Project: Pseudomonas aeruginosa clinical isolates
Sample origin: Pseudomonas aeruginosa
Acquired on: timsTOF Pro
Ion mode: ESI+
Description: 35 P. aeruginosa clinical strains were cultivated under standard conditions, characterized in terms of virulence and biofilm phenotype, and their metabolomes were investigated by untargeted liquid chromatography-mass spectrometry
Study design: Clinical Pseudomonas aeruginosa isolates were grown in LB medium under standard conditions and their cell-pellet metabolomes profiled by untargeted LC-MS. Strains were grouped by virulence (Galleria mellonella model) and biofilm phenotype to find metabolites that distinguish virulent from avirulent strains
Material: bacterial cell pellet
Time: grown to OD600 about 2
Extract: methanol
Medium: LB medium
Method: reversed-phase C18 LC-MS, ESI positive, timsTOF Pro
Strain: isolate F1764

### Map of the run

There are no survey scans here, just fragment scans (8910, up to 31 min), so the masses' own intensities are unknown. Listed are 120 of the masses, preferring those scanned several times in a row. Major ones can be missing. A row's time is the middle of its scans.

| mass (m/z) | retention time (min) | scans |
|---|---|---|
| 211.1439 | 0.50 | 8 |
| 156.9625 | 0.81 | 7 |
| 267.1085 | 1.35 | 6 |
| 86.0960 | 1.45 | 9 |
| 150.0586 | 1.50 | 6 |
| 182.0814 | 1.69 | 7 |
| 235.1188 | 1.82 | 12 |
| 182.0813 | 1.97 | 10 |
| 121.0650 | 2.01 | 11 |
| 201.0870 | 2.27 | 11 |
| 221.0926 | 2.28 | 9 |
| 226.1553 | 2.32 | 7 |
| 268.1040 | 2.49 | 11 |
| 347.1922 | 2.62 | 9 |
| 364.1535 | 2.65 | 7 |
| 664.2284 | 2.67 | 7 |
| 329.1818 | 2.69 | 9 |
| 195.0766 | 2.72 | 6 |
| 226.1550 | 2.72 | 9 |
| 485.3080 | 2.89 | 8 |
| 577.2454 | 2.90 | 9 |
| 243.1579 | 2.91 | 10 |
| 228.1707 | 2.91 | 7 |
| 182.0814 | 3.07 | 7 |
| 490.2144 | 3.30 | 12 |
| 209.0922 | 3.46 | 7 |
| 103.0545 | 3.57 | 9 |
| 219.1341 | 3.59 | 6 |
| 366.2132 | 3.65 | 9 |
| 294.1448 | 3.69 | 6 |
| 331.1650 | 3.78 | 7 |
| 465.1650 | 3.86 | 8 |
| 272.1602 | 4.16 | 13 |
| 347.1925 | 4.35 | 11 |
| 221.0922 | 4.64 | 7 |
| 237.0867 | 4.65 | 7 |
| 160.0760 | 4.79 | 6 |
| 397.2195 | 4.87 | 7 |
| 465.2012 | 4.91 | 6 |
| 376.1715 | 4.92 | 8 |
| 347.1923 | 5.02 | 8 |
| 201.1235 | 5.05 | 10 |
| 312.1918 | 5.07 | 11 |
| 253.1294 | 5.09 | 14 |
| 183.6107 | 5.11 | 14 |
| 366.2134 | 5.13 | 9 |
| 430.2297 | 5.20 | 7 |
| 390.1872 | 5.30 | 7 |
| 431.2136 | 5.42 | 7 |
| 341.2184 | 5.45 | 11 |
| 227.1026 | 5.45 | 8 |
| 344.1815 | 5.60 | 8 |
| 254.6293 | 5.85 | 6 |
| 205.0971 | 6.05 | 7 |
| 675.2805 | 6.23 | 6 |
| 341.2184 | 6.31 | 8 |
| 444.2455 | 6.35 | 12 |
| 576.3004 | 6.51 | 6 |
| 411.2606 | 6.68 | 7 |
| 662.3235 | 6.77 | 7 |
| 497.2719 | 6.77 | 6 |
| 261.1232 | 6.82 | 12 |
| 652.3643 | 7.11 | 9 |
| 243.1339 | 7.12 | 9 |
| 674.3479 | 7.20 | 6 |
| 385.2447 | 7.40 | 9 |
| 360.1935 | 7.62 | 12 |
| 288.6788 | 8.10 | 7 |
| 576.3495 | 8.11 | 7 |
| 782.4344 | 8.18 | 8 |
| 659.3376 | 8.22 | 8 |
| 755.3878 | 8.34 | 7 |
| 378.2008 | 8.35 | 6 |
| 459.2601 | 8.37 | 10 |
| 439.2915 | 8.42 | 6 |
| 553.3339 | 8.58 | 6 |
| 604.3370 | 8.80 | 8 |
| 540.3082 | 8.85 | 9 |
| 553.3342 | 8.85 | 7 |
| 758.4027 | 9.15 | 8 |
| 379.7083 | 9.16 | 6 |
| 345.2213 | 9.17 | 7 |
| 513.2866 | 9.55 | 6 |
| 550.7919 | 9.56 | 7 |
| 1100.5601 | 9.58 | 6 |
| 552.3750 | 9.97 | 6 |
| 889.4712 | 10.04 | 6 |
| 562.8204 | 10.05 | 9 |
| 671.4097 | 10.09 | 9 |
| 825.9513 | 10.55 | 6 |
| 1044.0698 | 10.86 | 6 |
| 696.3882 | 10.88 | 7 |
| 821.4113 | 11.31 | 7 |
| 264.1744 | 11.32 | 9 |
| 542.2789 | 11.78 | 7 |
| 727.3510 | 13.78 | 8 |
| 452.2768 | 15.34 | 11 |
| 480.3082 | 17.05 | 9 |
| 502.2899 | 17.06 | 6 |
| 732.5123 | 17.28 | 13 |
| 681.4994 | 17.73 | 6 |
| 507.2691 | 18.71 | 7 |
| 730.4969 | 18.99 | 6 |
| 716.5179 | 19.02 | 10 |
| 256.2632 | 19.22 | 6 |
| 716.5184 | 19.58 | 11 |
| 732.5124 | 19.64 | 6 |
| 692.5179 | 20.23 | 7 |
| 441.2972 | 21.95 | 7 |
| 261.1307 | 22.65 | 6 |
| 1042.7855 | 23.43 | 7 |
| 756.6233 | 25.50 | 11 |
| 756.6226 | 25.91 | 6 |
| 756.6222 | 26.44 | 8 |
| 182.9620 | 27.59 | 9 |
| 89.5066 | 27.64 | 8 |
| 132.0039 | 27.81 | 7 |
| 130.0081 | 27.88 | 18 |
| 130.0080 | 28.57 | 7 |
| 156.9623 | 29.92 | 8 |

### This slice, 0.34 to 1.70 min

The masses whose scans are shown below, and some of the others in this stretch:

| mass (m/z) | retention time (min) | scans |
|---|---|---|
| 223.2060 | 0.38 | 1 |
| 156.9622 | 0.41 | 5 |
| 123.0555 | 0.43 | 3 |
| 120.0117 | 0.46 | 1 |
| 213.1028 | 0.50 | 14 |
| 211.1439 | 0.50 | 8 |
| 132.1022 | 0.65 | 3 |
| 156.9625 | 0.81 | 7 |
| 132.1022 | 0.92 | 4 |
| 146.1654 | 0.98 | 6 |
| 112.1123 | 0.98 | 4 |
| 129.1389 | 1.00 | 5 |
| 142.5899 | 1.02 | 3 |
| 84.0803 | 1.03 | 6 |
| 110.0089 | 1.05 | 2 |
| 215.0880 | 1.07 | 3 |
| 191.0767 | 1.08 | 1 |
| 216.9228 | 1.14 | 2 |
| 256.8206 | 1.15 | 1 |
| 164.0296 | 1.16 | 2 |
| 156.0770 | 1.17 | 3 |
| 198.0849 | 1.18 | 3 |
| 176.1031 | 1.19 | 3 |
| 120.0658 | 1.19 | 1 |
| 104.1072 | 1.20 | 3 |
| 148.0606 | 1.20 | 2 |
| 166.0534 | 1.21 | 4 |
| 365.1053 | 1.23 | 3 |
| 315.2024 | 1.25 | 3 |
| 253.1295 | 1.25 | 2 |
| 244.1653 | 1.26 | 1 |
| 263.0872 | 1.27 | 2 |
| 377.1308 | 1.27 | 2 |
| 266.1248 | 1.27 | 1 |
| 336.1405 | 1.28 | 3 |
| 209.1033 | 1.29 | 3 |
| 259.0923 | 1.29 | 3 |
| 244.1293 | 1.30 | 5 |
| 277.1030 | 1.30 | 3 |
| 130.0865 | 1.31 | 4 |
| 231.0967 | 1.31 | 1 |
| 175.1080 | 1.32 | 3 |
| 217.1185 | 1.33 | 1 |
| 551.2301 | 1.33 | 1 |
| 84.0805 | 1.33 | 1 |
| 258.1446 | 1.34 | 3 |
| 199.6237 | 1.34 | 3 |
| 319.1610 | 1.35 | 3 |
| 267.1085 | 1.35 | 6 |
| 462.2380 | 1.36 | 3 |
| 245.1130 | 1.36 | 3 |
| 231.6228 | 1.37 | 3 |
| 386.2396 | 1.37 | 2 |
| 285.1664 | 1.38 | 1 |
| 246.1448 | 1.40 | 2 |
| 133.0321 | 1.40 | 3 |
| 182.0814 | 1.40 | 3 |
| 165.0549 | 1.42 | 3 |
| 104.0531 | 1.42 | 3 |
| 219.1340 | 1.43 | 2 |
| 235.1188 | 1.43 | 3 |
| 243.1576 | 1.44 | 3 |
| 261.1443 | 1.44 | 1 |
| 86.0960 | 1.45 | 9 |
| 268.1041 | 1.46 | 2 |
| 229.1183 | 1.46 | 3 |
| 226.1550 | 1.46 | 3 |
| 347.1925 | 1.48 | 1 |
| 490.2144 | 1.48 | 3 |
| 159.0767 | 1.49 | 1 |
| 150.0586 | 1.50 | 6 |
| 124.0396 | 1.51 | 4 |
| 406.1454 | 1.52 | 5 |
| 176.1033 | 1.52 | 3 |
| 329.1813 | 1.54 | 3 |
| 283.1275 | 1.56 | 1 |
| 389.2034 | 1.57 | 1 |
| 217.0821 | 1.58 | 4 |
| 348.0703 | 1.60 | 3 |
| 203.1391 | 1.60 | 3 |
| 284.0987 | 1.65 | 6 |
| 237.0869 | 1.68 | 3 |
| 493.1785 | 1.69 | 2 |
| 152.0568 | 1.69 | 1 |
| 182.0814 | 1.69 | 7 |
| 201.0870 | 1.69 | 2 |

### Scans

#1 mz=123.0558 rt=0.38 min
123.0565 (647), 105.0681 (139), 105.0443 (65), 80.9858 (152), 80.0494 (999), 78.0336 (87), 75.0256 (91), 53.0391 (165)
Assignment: Nicotinamide, NC(=O)c1cccnc1 or a close isomer (C6H6N2O, [M+H]+). Class: Pyridines and derivatives.
Fragment ions: 53.0391 C4H5+ (C2H2N2O lost); 78.0336 C5H4N+ (CH3NO lost); 80.0494 C5H6N+ (HNCO lost); 105.0443 C6H5N2+ (H2O lost); 123.0565 C6H7N2O+ (precursor)
Ranked candidates for C6H6N2O [M+H]+: 48% Nicotinamide, NC(=O)c1cccnc1; 52% something else

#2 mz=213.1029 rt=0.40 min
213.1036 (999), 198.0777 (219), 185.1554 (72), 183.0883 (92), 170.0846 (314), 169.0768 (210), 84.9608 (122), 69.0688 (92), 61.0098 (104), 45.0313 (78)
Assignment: Likely formula C13H12N2O ([M+H]+, ion C13H13N2O+).
Fragment ions: 169.0768 C11H9N2+ (C2H4O lost); 170.0846 C11H10N2+•; 198.0777 C12H10N2O+•; 213.1036 C13H13N2O+ (precursor)
Ranked candidates for C13H12N2O [M+H]+: 43% Harmine, COc1ccc2c(c1)[nH]c1c(C)nccc12; 8% 6-Methoxyharman, COc1ccc2[nH]c3c(C)nccc3c2c1; 49% something else

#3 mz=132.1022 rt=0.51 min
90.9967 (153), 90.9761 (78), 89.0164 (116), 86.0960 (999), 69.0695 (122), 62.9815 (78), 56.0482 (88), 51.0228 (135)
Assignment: Likely formula C6H13NO2 ([M+H]+, ion C6H14NO2+). Class: Carboxylic acids and derivatives.
Fragment ions: 51.0228 C4H3+; 69.0695 C5H9+ (CH5NO2 lost); 86.0960 C5H12N+ (CH2O2 lost)
Ranked candidates for C6H13NO2 [M+H]+: 15% Isoleucine, CCC(C)C(N)C(=O)O; 9% Leucine, CC(C)CC(N)C(=O)O; 6% Norleucine, CCCCC(N)C(=O)O; 70% something else

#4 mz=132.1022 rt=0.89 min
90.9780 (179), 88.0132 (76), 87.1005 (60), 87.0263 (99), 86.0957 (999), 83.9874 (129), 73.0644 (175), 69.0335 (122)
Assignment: Likely formula C6H13NO2 ([M+H]+, ion C6H14NO2+). Class: Carboxylic acids and derivatives.
Fragment ions: 69.0335 C4H5O+; 73.0644 C4H9O+ (C2H5NO lost); 86.0957 C5H12N+ (CH2O2 lost)
Ranked candidates for C6H13NO2 [M+H]+: 34% Leucine, CC(C)CC(N)C(=O)O; 4% Isoleucine, CCC(C)C(N)C(=O)O; 62% something else

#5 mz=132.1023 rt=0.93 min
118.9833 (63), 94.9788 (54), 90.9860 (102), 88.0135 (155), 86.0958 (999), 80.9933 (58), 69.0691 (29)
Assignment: Likely formula C6H13NO2 ([M+H]+, ion C6H14NO2+). Class: Carboxylic acids and derivatives.
Fragment ions: 86.0958 C5H12N+ (CH2O2 lost)
Ranked candidates for C6H13NO2 [M+H]+: 33% Leucine, CC(C)CC(N)C(=O)O; 4% Isoleucine, CCC(C)C(N)C(=O)O; 63% something else

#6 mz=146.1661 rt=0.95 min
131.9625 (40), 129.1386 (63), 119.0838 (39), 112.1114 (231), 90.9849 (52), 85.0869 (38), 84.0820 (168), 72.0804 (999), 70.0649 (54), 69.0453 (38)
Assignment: spermidine, NCCCCNCCCN; C7H19N3, [M+H]+. No standard was run. Class: Organonitrogen compounds.
Fragment ions: 70.0649 C4H8N+; 72.0804 C4H10N+ (C3H10N2 lost); 129.1386 C7H17N2+ (NH3 lost)
Ranked candidates for C7H19N3 [M+H]+: 92% spermidine, NCCCCNCCCN; 8% something else

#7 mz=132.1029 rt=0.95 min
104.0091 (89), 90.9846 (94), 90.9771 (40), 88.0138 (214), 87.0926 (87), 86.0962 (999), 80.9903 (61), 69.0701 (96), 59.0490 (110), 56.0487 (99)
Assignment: Likely formula C6H13NO2 ([M+H]+, ion C6H14NO2+). Class: Carboxylic acids and derivatives.
Fragment ions: 56.0487 C3H6N+ (C3H8O2 lost); 59.0490 C3H7O+ (C3H7NO lost); 69.0701 C5H9+ (CH5NO2 lost); 86.0962 C5H12N+ (CH2O2 lost)
Ranked candidates for C6H13NO2 [M+H]+: 32% Leucine, CC(C)CC(N)C(=O)O; 4% Isoleucine, CCC(C)C(N)C(=O)O; 64% something else

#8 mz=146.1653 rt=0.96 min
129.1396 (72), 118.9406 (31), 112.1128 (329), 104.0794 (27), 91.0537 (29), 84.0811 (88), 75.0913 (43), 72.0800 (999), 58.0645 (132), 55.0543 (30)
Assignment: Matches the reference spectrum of spermidine. Formula C7H19N3, ion [M+H]+, structure NCCCCNCCCN. Stereochemistry is not determined. (Organonitrogen compounds).
Fragment ions: 55.0543 C4H7+; 58.0645 C3H8N+ (C4H12N2 lost); 72.0800 C4H10N+ (C3H10N2 lost); 75.0913 C3H11N2+ (C4H9N lost); 129.1396 C7H17N2+ (NH3 lost)

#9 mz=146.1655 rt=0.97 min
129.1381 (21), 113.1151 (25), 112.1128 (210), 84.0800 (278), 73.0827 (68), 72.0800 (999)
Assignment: Putatively spermidine (C7H19N3, [M+H]+): NCCCCNCCCN. Belongs to Organic nitrogen compounds > Organonitrogen compounds.
Fragment ions: 72.0800 C4H10N+ (C3H10N2 lost); 129.1381 C7H17N2+ (NH3 lost)

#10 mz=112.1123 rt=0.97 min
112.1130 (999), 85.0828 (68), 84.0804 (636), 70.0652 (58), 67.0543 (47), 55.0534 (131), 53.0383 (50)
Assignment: Composition C7H14N+; not identified further. May be an in-source fragment.
Fragment ions: 53.0383 C4H5+ (C3H9N lost); 55.0534 C4H7+ (C3H7N lost); 67.0543 C5H7+ (C2H7N lost); 70.0652 C4H8N+ (C3H6 lost); 84.0804 C5H10N+ (C2H4 lost); 112.1130 C7H14N+ (precursor)

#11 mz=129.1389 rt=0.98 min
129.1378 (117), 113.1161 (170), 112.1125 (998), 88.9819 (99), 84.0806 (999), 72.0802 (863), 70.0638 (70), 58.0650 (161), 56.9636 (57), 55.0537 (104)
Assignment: Elutes with scan 6, and the two masses fit one molecule, C7H19N3, as [M+H]+ there and [M+H-NH3]+ here. So this ion is probably C7H17N2+.
Fragment ions: 55.0537 C4H7+ (C3H10N2 lost); 58.0650 C3H8N+ (C4H9N lost); 72.0802 C4H10N+ (C3H7N lost); 84.0806 C5H10N+ (C2H7N lost); 112.1125 C7H14N+ (NH3 lost); 129.1378 C7H17N2+ (precursor)
Ranked candidates for C7H16N2 [M+H]+: 38% 3-pyrrolidin-1-ylpropan-1-amine, NCCCN1CCCC1; 62% something else

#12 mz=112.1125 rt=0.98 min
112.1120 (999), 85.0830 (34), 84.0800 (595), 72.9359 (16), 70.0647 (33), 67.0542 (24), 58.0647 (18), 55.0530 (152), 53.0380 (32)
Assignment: Composition C7H14N+; not identified further. May be an in-source fragment.
Fragment ions: 53.0380 C4H5+ (C3H9N lost); 70.0647 C4H8N+ (C3H6 lost); 84.0800 C5H10N+ (C2H4 lost); 112.1120 C7H14N+ (precursor)

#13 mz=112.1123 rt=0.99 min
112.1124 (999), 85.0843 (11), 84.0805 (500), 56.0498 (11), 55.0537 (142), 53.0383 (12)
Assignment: Composition C7H14N+; not identified further. May be an in-source fragment.
Fragment ions: 55.0537 C4H7+ (C3H7N lost); 84.0805 C5H10N+ (C2H4 lost); 112.1124 C7H14N+ (precursor)

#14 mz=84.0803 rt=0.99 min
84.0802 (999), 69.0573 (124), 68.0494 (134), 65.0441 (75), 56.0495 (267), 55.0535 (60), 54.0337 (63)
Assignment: Composition C5H10N+; not identified further.
Fragment ions: 54.0337 C3H4N+ (C2H6 lost); 55.0535 C4H7+ (CH3N lost); 56.0495 C3H6N+ (C2H4 lost); 68.0494 C4H6N+ (CH4 lost); 84.0802 C5H10N+ (precursor)

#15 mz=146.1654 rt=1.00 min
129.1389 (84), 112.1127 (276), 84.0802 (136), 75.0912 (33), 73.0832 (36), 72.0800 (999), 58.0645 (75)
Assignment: [M+H]+, C7H19N3, NCCCCNCCCN, spermidine [level 2]. Compound class: Organic nitrogen compounds / Organonitrogen compounds.
Fragment ions: 58.0645 C3H8N+ (C4H12N2 lost); 72.0800 C4H10N+ (C3H10N2 lost); 75.0912 C3H11N2+ (C4H9N lost); 129.1389 C7H17N2+ (NH3 lost)

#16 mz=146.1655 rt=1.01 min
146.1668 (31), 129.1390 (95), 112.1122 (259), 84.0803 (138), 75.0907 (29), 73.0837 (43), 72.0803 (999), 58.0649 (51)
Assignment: Putatively spermidine (C7H19N3, [M+H]+): NCCCCNCCCN. Class: Organonitrogen compounds.
Fragment ions: 58.0649 C3H8N+ (C4H12N2 lost); 72.0803 C4H10N+ (C3H10N2 lost); 129.1390 C7H17N2+ (NH3 lost); 146.1668 C7H20N3+ (precursor)

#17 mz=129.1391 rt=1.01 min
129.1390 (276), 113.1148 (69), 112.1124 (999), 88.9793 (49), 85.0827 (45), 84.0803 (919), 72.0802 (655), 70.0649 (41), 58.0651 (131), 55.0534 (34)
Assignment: Appears at about the same time as scan 6, and together they fit one molecule, C7H19N3, as [M+H]+ there and [M+H-NH3]+ here. The ion is then C7H17N2+.
Fragment ions: 58.0651 C3H8N+ (C4H9N lost); 70.0649 C4H8N+ (C3H9N lost); 72.0802 C4H10N+ (C3H7N lost); 84.0803 C5H10N+ (C2H7N lost); 112.1124 C7H14N+ (NH3 lost); 129.1390 C7H17N2+ (precursor)

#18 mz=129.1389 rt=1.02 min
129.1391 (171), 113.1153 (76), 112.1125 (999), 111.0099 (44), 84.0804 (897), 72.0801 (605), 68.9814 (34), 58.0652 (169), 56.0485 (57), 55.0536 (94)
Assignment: Appears at about the same time as scan 6, and the two masses fit one molecule, C7H19N3, as [M+H]+ there and [M+H-NH3]+ here. The ion is then C7H17N2+.
Fragment ions: 55.0536 C4H7+ (C3H10N2 lost); 56.0485 C3H6N+ (C4H11N lost); 58.0652 C3H8N+ (C4H9N lost); 72.0801 C4H10N+ (C3H7N lost); 84.0804 C5H10N+ (C2H7N lost); 112.1125 C7H14N+ (NH3 lost); 129.1391 C7H17N2+ (precursor)

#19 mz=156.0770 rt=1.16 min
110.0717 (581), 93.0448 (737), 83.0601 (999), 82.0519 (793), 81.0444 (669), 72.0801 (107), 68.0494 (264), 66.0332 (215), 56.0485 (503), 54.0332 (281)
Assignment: [M+H]+ of histidine (C6H9N3O2); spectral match. [nH]1cnc(CC(N)C(=O)O)c1. Compound class: Carboxylic acids and derivatives.
Fragment ions: 54.0332 C3H4N+; 56.0485 C3H6N+; 66.0332 C4H4N+ (C2H6N2O2 lost); 68.0494 C4H6N+ (C2H4N2O2 lost); 81.0444 C4H5N2+ (C2H5NO2 lost); 83.0601 C4H7N2+ (C2H3NO2 lost); 93.0448 C5H5N2+ (CH5NO2 lost); 110.0717 C5H8N3+ histidine immonium

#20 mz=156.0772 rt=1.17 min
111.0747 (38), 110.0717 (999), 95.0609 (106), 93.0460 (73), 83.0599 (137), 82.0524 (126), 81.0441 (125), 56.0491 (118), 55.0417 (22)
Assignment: histidine, C6H9N3O2, [M+H]+, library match (level 2). SMILES NC(Cc1c[nH]cn1)C(=O)O. (Organic acids and derivatives / Carboxylic acids and derivatives).
Fragment ions: 56.0491 C3H6N+; 81.0441 C4H5N2+ (C2H5NO2 lost); 83.0599 C4H7N2+ (C2H3NO2 lost); 95.0609 C5H7N2+ (CH3NO2 lost); 110.0717 C5H8N3+ histidine immonium

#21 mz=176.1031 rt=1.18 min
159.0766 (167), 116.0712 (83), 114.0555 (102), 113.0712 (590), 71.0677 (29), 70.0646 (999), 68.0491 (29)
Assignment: Neutral formula C6H13N3O3 ([M+H]+); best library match Citrulline, SMILES NC(=O)NCCCC(N)C(=O)O. (Carboxylic acids and derivatives).
Fragment ions: 70.0646 C4H8N+; 113.0712 C5H9N2O+ (CH5NO2 lost); 114.0555 C5H8NO2+ (CH6N2O lost); 116.0712 C5H10NO2+ (CH4N2O lost); 159.0766 C6H11N2O3+ (NH3 lost)

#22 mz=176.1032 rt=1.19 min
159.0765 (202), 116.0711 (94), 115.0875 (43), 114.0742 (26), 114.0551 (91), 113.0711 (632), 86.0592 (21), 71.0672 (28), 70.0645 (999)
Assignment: Level 2: Citrulline | C6H13N3O3 | [M+H]+ | C(N)(=O)NCCCC(N)C(=O)O. Belongs to Organic acids and derivatives / Carboxylic acids and derivatives.
Fragment ions: 70.0645 C4H8N+; 86.0592 C4H8NO+ (C2H6N2O2 lost); 113.0711 C5H9N2O+ (CH5NO2 lost); 114.0551 C5H8NO2+ (CH6N2O lost); 115.0875 C5H11N2O+ (CH3NO2 lost); 116.0711 C5H10NO2+ (CH4N2O lost); 159.0765 C6H11N2O3+ (NH3 lost)

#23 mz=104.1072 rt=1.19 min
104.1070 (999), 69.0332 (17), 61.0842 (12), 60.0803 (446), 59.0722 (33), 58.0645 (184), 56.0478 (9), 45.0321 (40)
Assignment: Choline, C[N+](C)(C)CCO; C5H14NO, [M]+. No standard was run. Class: Organonitrogen compounds.
Fragment ions: 58.0645 C3H8N+ dimethyliminium; 60.0803 C3H10N+ protonated trimethylamine; 104.1070 C5H14NO+ (precursor)
Ranked candidates for C5H14NO [M]+: 93% Choline, C[N+](C)(C)CCO; 7% something else

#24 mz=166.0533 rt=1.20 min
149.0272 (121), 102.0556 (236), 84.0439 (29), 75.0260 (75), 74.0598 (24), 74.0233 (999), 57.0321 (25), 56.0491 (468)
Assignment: [M+H]+ of Methionine sulfoxide (C5H11NO3S); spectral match. CS(=O)CCC(N)C(=O)O. (Organic acids and derivatives > Carboxylic acids and derivatives).
Fragment ions: 56.0491 C3H6N+; 74.0233 C2H4NO2+ (C3H8OS lost); 74.0598 C3H8NO+ (C2H4O2S lost); 84.0439 C4H6NO+; 102.0556 C4H8NO2+ (CH4OS lost); 149.0272 C5H9O3S+ (NH3 lost)

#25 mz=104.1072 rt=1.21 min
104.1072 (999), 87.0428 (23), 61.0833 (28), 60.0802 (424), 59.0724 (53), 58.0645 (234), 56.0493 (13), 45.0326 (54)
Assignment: Choline, C[N+](C)(C)CCO; C5H14NO, [M]+. No standard was run. Class: Organonitrogen compounds.
Fragment ions: 45.0326 C2H5O+ (C3H9N lost); 58.0645 C3H8N+ dimethyliminium; 60.0802 C3H10N+ protonated trimethylamine; 104.1072 C5H14NO+ (precursor)
Ranked candidates for C5H14NO [M]+: 92% Choline, C[N+](C)(C)CCO; 8% something else

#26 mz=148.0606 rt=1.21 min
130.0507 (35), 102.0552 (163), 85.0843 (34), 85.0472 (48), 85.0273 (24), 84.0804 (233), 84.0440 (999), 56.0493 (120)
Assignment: [M+H]+ of glutamic acid (C5H9NO4); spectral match. NC(CCC(=O)O)C(=O)O. (Carboxylic acids and derivatives).
Fragment ions: 56.0493 C3H6N+ (C2H4O4 lost); 84.0440 C4H6NO+ (CH2O2 + H2O lost); 102.0552 C4H8NO2+ (CH2O2 lost); 130.0507 C5H8NO3+ (H2O lost)

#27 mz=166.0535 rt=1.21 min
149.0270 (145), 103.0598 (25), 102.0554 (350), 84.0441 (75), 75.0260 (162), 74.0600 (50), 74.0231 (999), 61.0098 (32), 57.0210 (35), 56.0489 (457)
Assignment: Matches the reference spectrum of Methionine sulfoxide. Formula C5H11NO3S, ion [M+H]+, structure CS(=O)CCC(N)C(=O)O. Class: Carboxylic acids and derivatives.
Fragment ions: 56.0489 C3H6N+; 74.0231 C2H4NO2+ (C3H8OS lost); 74.0600 C3H8NO+ (C2H4O2S lost); 84.0441 C4H6NO+; 102.0554 C4H8NO2+ (CH4OS lost); 149.0270 C5H9O3S+ (NH3 lost)

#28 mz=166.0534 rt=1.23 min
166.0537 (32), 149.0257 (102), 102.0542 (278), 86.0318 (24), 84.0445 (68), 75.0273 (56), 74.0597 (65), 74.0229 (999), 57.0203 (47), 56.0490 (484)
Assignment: Methionine sulfoxide, C5H11NO3S, [M+H]+, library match (level 2). SMILES CS(=O)CCC(N)C(=O)O. Compound class: Carboxylic acids and derivatives.
Fragment ions: 56.0490 C3H6N+; 74.0229 C2H4NO2+ (C3H8OS lost); 74.0597 C3H8NO+ (C2H4O2S lost); 84.0445 C4H6NO+; 102.0542 C4H8NO2+ (CH4OS lost); 166.0537 C5H12NO3S+ (precursor)

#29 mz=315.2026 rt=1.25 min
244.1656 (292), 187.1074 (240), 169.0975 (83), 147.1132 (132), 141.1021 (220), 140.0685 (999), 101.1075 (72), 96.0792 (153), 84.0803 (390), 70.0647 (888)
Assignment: alanylprolyllysine, CC(N)C(=O)N1CCCC1C(=O)NC(CCCCN)C(=O)O or a close isomer (C14H26N4O4, [M+H]+). Class: Polypeptides.
Fragment ions: 70.0647 C4H8N+; 84.0803 C5H10N+; 101.1075 C5H13N2+; 140.0685 C5H8N4O+•; 141.1021 C7H13N2O+; 147.1132 C6H15N2O2+; 169.0975 C8H13N2O2+; 187.1074 C8H15N2O3+; 244.1656 C11H22N3O3+ (C3H5NO lost)
Ranked candidates for C14H26N4O4 [M+H]+: 43% alanylprolyllysine, CC(N)C(=O)N1CCCC1C(=O)NC(CCCCN)C(=O)O; 9% Lys-Pro-Ala, CC(NC(=O)C1CCCN1C(=O)C(N)CCCCN)C(=O)O; 48% something else

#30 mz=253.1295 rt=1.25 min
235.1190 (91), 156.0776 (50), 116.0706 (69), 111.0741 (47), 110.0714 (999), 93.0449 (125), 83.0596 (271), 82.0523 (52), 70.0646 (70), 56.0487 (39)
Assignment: Composition C11H17N4O3+; not identified further. Class: Carboxylic acids and derivatives.
Fragment ions: 70.0646 C4H8N+; 83.0596 C4H7N2+; 93.0449 C5H5N2+; 110.0714 C5H8N3+; 116.0706 C5H10NO2+; 156.0776 C6H10N3O2+ (C5H7NO lost); 235.1190 C11H15N4O2+ (H2O lost)

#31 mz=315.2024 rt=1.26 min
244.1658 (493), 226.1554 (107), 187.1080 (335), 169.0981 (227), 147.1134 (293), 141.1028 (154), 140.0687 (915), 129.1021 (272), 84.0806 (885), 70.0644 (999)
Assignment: Tentative: alanylprolyllysine (C14H26N4O4, [M+H]+), CC(N)C(=O)N1CCCC1C(=O)NC(CCCCN)C(=O)O, or a close isomer. Belongs to Organic Polymers / Polypeptides.
Fragment ions: 70.0644 C4H8N+; 84.0806 C5H10N+; 129.1021 C6H13N2O+; 141.1028 C7H13N2O+; 147.1134 C6H15N2O2+; 169.0981 C8H13N2O2+; 187.1080 C8H15N2O3+; 226.1554 C11H20N3O2+ (C3H7NO2 lost); 244.1658 C11H22N3O3+ (C3H5NO lost)

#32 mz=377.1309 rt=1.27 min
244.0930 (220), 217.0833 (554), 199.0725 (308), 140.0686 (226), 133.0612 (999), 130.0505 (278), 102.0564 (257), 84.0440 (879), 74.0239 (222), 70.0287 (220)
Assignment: Likely formula C13H20N4O9 ([M+H]+, ion C13H21N4O9+).
Fragment ions: 70.0287 C3H4NO+; 74.0239 C2H4NO2+; 84.0440 C4H6NO+; 130.0505 C5H8NO3+; 133.0612 C4H9N2O3+; 140.0686 C5H8N4O+•; 199.0725 C8H11N2O4+; 217.0833 C8H13N2O5+; 244.0930 C9H14N3O5+
Ranked candidates for C13H20N4O9 [M+H]+: 46% Asp-Glu-Asn, NC(=O)CC(NC(=O)C(CCC(=O)O)NC(=O)C(N)CC(=O)O)C(=O)O; 3% Glu-Asp-Asn, NC(=O)CC(NC(=O)C(CC(=O)O)NC(=O)C(N)CCC(=O)O)C(=O)O; 51% something else

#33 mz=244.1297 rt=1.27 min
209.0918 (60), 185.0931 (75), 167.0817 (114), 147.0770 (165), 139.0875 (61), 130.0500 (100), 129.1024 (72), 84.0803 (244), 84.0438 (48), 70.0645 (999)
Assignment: Composition C10H18N3O4+; not identified further. Class: Carboxylic acids and derivatives. May be an in-source fragment.
Fragment ions: 70.0645 C4H8N+; 84.0438 C4H6NO+; 84.0803 C5H10N+; 129.1024 C6H13N2O+; 130.0500 C5H8NO3+; 139.0875 C7H11N2O+; 147.0770 C5H11N2O3+ (C5H7NO lost); 167.0817 C8H11N2O2+ (C2H7NO2 lost); 185.0931 C8H13N2O3+ (C2H5NO lost); 209.0918 C10H13N2O3+ (H2O + NH3 lost)

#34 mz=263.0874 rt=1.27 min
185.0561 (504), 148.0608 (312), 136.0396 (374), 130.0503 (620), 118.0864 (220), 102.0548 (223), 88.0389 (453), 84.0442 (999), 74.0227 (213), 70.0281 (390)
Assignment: Formula C9H14N2O7, ion [M+H]+. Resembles Asp-Glu (O=C(O)CC(N)C(=O)NC(CCC(=O)O)C(=O)O) but not peak for peak; possibly an isomer. Class: Organic acids and derivatives > Carboxylic acids and derivatives.
Fragment ions: 70.0281 C3H4NO+; 84.0442 C4H6NO+; 88.0389 C3H6NO2+; 102.0548 C4H8NO2+; 130.0503 C5H8NO3+; 136.0396 C7H6NO2+; 148.0608 C5H10NO4+; 185.0561 C7H9N2O4+ (C2H6O3 lost)

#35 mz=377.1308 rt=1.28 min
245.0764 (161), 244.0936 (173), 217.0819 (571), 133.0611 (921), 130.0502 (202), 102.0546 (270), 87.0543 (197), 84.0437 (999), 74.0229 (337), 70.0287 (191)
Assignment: Likely formula C13H20N4O9 ([M+H]+, ion C13H21N4O9+).
Fragment ions: 70.0287 C3H4NO+; 74.0229 C2H4NO2+; 84.0437 C4H6NO+; 102.0546 C4H8NO2+; 130.0502 C5H8NO3+; 133.0611 C4H9N2O3+; 217.0819 C8H13N2O5+; 244.0936 C9H14N3O5+; 245.0764 C9H13N2O6+
Ranked candidates for C13H20N4O9 [M+H]+: 46% Asp-Glu-Asn, NC(=O)CC(NC(=O)C(CCC(=O)O)NC(=O)C(N)CC(=O)O)C(=O)O; 3% Glu-Asp-Asn, NC(=O)CC(NC(=O)C(CC(=O)O)NC(=O)C(N)CCC(=O)O)C(=O)O; 51% something else

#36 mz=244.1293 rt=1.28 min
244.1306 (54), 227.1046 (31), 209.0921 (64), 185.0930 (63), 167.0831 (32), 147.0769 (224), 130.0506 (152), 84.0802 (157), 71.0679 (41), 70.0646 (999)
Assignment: Composition C10H18N3O4+; not identified further. Class: Carboxylic acids and derivatives. May be an in-source fragment.
Fragment ions: 70.0646 C4H8N+; 84.0802 C5H10N+; 130.0506 C5H8NO3+; 147.0769 C5H11N2O3+ (C5H7NO lost); 185.0930 C8H13N2O3+ (C2H5NO lost); 209.0921 C10H13N2O3+ (H2O + NH3 lost); 244.1306 C10H18N3O4+ (precursor)

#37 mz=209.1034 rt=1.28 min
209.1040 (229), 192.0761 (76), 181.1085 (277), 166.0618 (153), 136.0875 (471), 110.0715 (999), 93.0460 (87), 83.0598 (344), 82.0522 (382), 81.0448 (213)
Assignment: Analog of Cyclo(his-pro) (O=C1NC(Cc2cnc[nH]2)C(=O)N2CCCC12); mass difference -26.0157, -C2H2. Likely C9H12N4O2, observed as [M+H]+. Probably C2H2 fewer; the site is not known. The link is tentative.
Fragment ions: 81.0448 C4H5N2+; 83.0598 C4H7N2+; 110.0715 C5H8N3+ (C4H5NO2 lost); 136.0875 C7H10N3+ (C2H3NO2 lost); 166.0618 C7H8N3O2+ (C2H5N lost); 181.1085 C8H13N4O+ (CO lost); 209.1040 C9H13N4O2+ (precursor)

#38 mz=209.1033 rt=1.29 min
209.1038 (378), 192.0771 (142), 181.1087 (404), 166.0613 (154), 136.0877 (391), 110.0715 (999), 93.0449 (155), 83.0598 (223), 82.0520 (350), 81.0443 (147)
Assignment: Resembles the [M+H]+ spectrum of Cyclo(his-pro) (O=C1NC(Cc2cnc[nH]2)C(=O)N2CCCC12, m/z 235.1190); the precursor differs by -C2H2. Ion C9H13N4O2+, neutral C9H12N4O2. Likely change: C2H2 fewer. The link is tentative.
Fragment ions: 81.0443 C4H5N2+; 83.0598 C4H7N2+; 93.0449 C5H5N2+; 110.0715 C5H8N3+ (C4H5NO2 lost); 136.0877 C7H10N3+ (C2H3NO2 lost); 166.0613 C7H8N3O2+ (C2H5N lost); 181.1087 C8H13N4O+ (CO lost); 209.1038 C9H13N4O2+ (precursor)

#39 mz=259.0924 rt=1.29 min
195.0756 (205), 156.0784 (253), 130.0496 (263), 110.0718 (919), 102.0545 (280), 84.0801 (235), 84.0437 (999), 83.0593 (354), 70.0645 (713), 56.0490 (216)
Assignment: Ion formula probably C10H15N2O6+.
Fragment ions: 56.0490 C3H6N+; 70.0645 C4H8N+; 84.0437 C4H6NO+; 84.0801 C5H10N+; 102.0545 C4H8NO2+; 130.0496 C5H8NO3+; 195.0756 C9H11N2O3+ (CH2O2 + H2O lost)
Ranked candidates for C10H14N2O6 [M+H]+: 17% PyroGlu-Glu, O=C(O)CCC(NC(=O)C1CCC(=O)N1)C(=O)O; 83% something else

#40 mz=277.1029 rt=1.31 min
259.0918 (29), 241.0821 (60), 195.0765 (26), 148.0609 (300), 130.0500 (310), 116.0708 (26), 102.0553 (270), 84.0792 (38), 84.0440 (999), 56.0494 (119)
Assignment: Tentatively Glu-glu, NC(CCC(=O)O)C(=O)NC(CCC(=O)O)C(=O)O or a related isomer (C10H16N2O7, [M+H]+). Class: Carboxylic acids and derivatives.
Fragment ions: 56.0494 C3H6N+; 84.0440 C4H6NO+; 102.0553 C4H8NO2+; 130.0500 C5H8NO3+; 148.0609 C5H10NO4+; 241.0821 C10H13N2O5+ (2 H2O lost)

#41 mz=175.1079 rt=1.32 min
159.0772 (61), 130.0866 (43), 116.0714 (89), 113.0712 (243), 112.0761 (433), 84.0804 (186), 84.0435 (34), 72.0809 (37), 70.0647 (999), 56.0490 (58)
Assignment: Composition C7H15N2O3+; not identified further. Class: Carboxylic acids and derivatives.
Fragment ions: 56.0490 C3H6N+; 70.0647 C4H8N+; 84.0804 C5H10N+ (C2H5NO3 lost); 112.0761 C6H10NO+ (CH5NO2 lost); 113.0712 C5H9N2O+ (C2H6O2 lost); 116.0714 C5H10NO2+ (C2H5NO lost); 130.0866 C6H12NO2+ (CH3NO lost); 159.0772 C6H11N2O3+ (CH4 lost)

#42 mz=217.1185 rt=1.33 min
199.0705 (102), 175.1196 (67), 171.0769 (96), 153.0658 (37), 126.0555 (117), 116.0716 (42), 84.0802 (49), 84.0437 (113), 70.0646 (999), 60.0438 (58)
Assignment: Likely formula C9H16N2O4 ([M+H]+, ion C9H17N2O4+). Class: Carboxylic acids and derivatives.
Fragment ions: 60.0438 C2H6NO+; 70.0646 C4H8N+; 84.0437 C4H6NO+; 84.0802 C5H10N+; 116.0716 C5H10NO2+; 126.0555 C6H8NO2+ (C3H9NO2 lost); 171.0769 C7H11N2O3+ (C2H6O lost)

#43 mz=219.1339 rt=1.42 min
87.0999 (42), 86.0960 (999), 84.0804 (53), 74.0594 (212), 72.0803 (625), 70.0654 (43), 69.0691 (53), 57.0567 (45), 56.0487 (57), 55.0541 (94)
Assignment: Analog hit: gamma-Glutamyl-2-aminobutyric acid | CCC(NC(=O)CCC(N)C(=O)O)C(=O)O | [M+H]+ | delta -13.9793 | +H2 -O. So [M+H]+ of C9H18N2O4. The formula is firmer than the structure.
Fragment ions: 56.0487 C3H6N+; 69.0691 C5H9+; 70.0654 C4H8N+; 72.0803 C4H10N+; 74.0594 C3H8NO+; 84.0804 C5H10N+; 86.0960 C5H12N+

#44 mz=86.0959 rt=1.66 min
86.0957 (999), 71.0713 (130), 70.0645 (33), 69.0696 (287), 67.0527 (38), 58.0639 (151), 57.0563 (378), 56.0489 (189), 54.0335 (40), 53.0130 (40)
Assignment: Composition C5H12N+; not identified further. This scan alone may not settle the call.

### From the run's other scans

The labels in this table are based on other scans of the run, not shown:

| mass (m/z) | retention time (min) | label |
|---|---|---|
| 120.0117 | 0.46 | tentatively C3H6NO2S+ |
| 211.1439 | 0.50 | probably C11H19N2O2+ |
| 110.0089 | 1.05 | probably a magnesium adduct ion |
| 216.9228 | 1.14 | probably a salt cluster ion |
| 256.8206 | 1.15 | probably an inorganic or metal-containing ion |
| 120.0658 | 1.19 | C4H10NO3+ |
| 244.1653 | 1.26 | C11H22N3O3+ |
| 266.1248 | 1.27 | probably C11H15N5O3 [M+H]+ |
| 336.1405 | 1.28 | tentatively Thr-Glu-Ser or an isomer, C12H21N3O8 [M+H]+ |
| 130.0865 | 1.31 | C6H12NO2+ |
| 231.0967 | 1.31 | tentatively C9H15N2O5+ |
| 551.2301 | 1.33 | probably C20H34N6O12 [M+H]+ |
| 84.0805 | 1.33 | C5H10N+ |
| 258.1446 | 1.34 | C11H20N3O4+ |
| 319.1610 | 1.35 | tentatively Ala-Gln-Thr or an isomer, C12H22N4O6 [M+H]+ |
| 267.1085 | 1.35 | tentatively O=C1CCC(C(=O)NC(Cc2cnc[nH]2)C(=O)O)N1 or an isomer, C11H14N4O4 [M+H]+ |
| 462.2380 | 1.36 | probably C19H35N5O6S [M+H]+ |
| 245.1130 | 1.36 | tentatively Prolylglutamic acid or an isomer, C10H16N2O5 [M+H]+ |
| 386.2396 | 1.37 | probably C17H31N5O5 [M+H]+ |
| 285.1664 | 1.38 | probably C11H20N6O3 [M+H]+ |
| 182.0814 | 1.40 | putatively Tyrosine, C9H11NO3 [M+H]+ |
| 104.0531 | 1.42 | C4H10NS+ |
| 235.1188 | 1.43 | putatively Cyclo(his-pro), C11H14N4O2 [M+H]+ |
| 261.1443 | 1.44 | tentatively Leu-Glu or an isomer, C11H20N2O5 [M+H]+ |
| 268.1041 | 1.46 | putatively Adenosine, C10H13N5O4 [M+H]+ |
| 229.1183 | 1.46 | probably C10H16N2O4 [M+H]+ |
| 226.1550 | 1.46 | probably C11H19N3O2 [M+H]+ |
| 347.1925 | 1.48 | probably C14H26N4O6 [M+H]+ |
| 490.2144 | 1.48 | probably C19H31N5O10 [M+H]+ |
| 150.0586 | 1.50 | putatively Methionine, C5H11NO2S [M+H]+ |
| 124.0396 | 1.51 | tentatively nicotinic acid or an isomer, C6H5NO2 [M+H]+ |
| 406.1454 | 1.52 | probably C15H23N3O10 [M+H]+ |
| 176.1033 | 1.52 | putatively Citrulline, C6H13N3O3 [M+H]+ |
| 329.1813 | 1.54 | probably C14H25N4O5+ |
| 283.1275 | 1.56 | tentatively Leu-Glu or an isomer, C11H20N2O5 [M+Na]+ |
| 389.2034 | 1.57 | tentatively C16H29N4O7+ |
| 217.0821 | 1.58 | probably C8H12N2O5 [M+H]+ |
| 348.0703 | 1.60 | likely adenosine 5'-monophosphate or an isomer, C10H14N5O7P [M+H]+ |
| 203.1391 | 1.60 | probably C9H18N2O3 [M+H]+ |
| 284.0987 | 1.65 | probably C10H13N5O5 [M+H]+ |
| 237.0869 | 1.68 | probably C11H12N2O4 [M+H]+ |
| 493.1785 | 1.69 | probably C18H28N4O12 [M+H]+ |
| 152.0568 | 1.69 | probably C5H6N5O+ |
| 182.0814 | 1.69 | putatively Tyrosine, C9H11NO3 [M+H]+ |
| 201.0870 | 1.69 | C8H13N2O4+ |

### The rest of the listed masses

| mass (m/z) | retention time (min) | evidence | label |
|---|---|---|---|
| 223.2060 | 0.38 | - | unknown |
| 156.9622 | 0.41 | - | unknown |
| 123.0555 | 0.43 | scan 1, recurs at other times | Nicotinamide or an isomer, C6H6N2O [M+H]+ (perhaps background, or a peak's tail) |
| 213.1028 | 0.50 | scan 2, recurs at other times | probably C13H12N2O [M+H]+ (perhaps background, or a peak's tail) |
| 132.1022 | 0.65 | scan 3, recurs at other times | probably C6H13NO2 [M+H]+ (perhaps background, or a peak's tail) |
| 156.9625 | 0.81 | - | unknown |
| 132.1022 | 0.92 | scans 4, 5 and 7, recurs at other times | probably C6H13NO2 [M+H]+ (perhaps background, or a peak's tail) |
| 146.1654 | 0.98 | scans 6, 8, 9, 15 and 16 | spermidine, C7H19N3 [M+H]+ |
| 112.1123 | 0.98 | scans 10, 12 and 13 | C7H14N+ |
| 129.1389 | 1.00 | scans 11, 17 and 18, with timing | probably [M+H-NH3]+ of the molecule that gives 146.1654 (spermidine) |
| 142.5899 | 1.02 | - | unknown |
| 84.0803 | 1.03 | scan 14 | C5H10N+ |
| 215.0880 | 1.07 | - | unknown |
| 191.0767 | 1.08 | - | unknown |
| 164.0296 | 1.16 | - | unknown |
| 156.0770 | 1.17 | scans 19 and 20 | putatively histidine, C6H9N3O2 [M+H]+ |
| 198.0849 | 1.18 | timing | probably [M+Na]+ of the molecule that gives 176.1031 (putatively Citrulline) |
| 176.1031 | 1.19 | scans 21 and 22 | putatively Citrulline, C6H13N3O3 [M+H]+ |
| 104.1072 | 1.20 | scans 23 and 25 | Choline, C5H14NO [M]+ |
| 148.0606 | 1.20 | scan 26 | putatively glutamic acid, C5H9NO4 [M+H]+ |
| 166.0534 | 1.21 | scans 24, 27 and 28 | putatively Methionine sulfoxide, C5H11NO3S [M+H]+ |
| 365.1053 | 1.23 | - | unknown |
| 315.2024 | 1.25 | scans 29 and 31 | alanylprolyllysine or an isomer, C14H26N4O4 [M+H]+ |
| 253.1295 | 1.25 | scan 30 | C11H17N4O3+ |
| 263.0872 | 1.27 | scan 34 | tentatively Asp-Glu or an isomer, C9H14N2O7 [M+H]+ |
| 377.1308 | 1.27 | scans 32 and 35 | probably C13H20N4O9 [M+H]+ |
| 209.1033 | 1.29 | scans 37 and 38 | probably C9H12N4O2 [M+H]+ |
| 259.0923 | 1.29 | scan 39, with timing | probably [M+H-H2O]+ of the molecule that gives 277.1030 (tentatively Glu-glu or an isomer) |
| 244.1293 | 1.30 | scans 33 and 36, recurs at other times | C10H18N3O4+ (perhaps background, or a peak's tail) |
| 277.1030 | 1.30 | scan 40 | tentatively Glu-glu or an isomer, C10H16N2O7 [M+H]+ |
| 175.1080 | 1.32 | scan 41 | C7H15N2O3+ |
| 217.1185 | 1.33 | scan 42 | probably C9H16N2O4 [M+H]+ |
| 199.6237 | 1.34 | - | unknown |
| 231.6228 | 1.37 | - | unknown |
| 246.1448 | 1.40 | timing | probably [M+NH4]+ of the molecule that gives 229.1183 (C10H16N2O4) |
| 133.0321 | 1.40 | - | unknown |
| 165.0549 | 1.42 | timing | probably [M+H-NH3]+ of the molecule that gives 182.0814 (putatively Tyrosine) |
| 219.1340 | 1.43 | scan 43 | probably C9H18N2O4 [M+H]+ |
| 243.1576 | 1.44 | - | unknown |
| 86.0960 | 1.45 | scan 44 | probably C5H12N+ |
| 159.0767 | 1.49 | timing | probably [M+H-NH3]+ of the molecule that gives 176.1033 (putatively Citrulline) |

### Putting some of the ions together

- At 0.98 min, 2 masses probably come from one molecule, spermidine (C7H19N3): 146.1654 [M+H]+ and 129.1389 [M+H-NH3]+.
- At 1.19 min, 2 masses probably come from one molecule, putatively Citrulline (C6H13N3O3): 176.1031 [M+H]+ and 198.0849 [M+Na]+.
- At 1.30 min, 2 masses probably come from one molecule, tentatively Glu-glu or an isomer (C10H16N2O7): 277.1030 [M+H]+ and 259.0923 [M+H-H2O]+.
- At 1.40 min, 2 masses probably come from one molecule, putatively Tyrosine (C9H11NO3): 182.0814 [M+H]+ and 165.0549 [M+H-NH3]+.
- At 1.46 min, 2 masses probably come from one molecule, C10H16N2O4: 229.1183 [M+H]+ and 246.1448 [M+NH4]+.
- At 1.52 min, 2 masses probably come from one molecule, putatively Citrulline (C6H13N3O3): 176.1033 [M+H]+ and 159.0767 [M+H-NH3]+.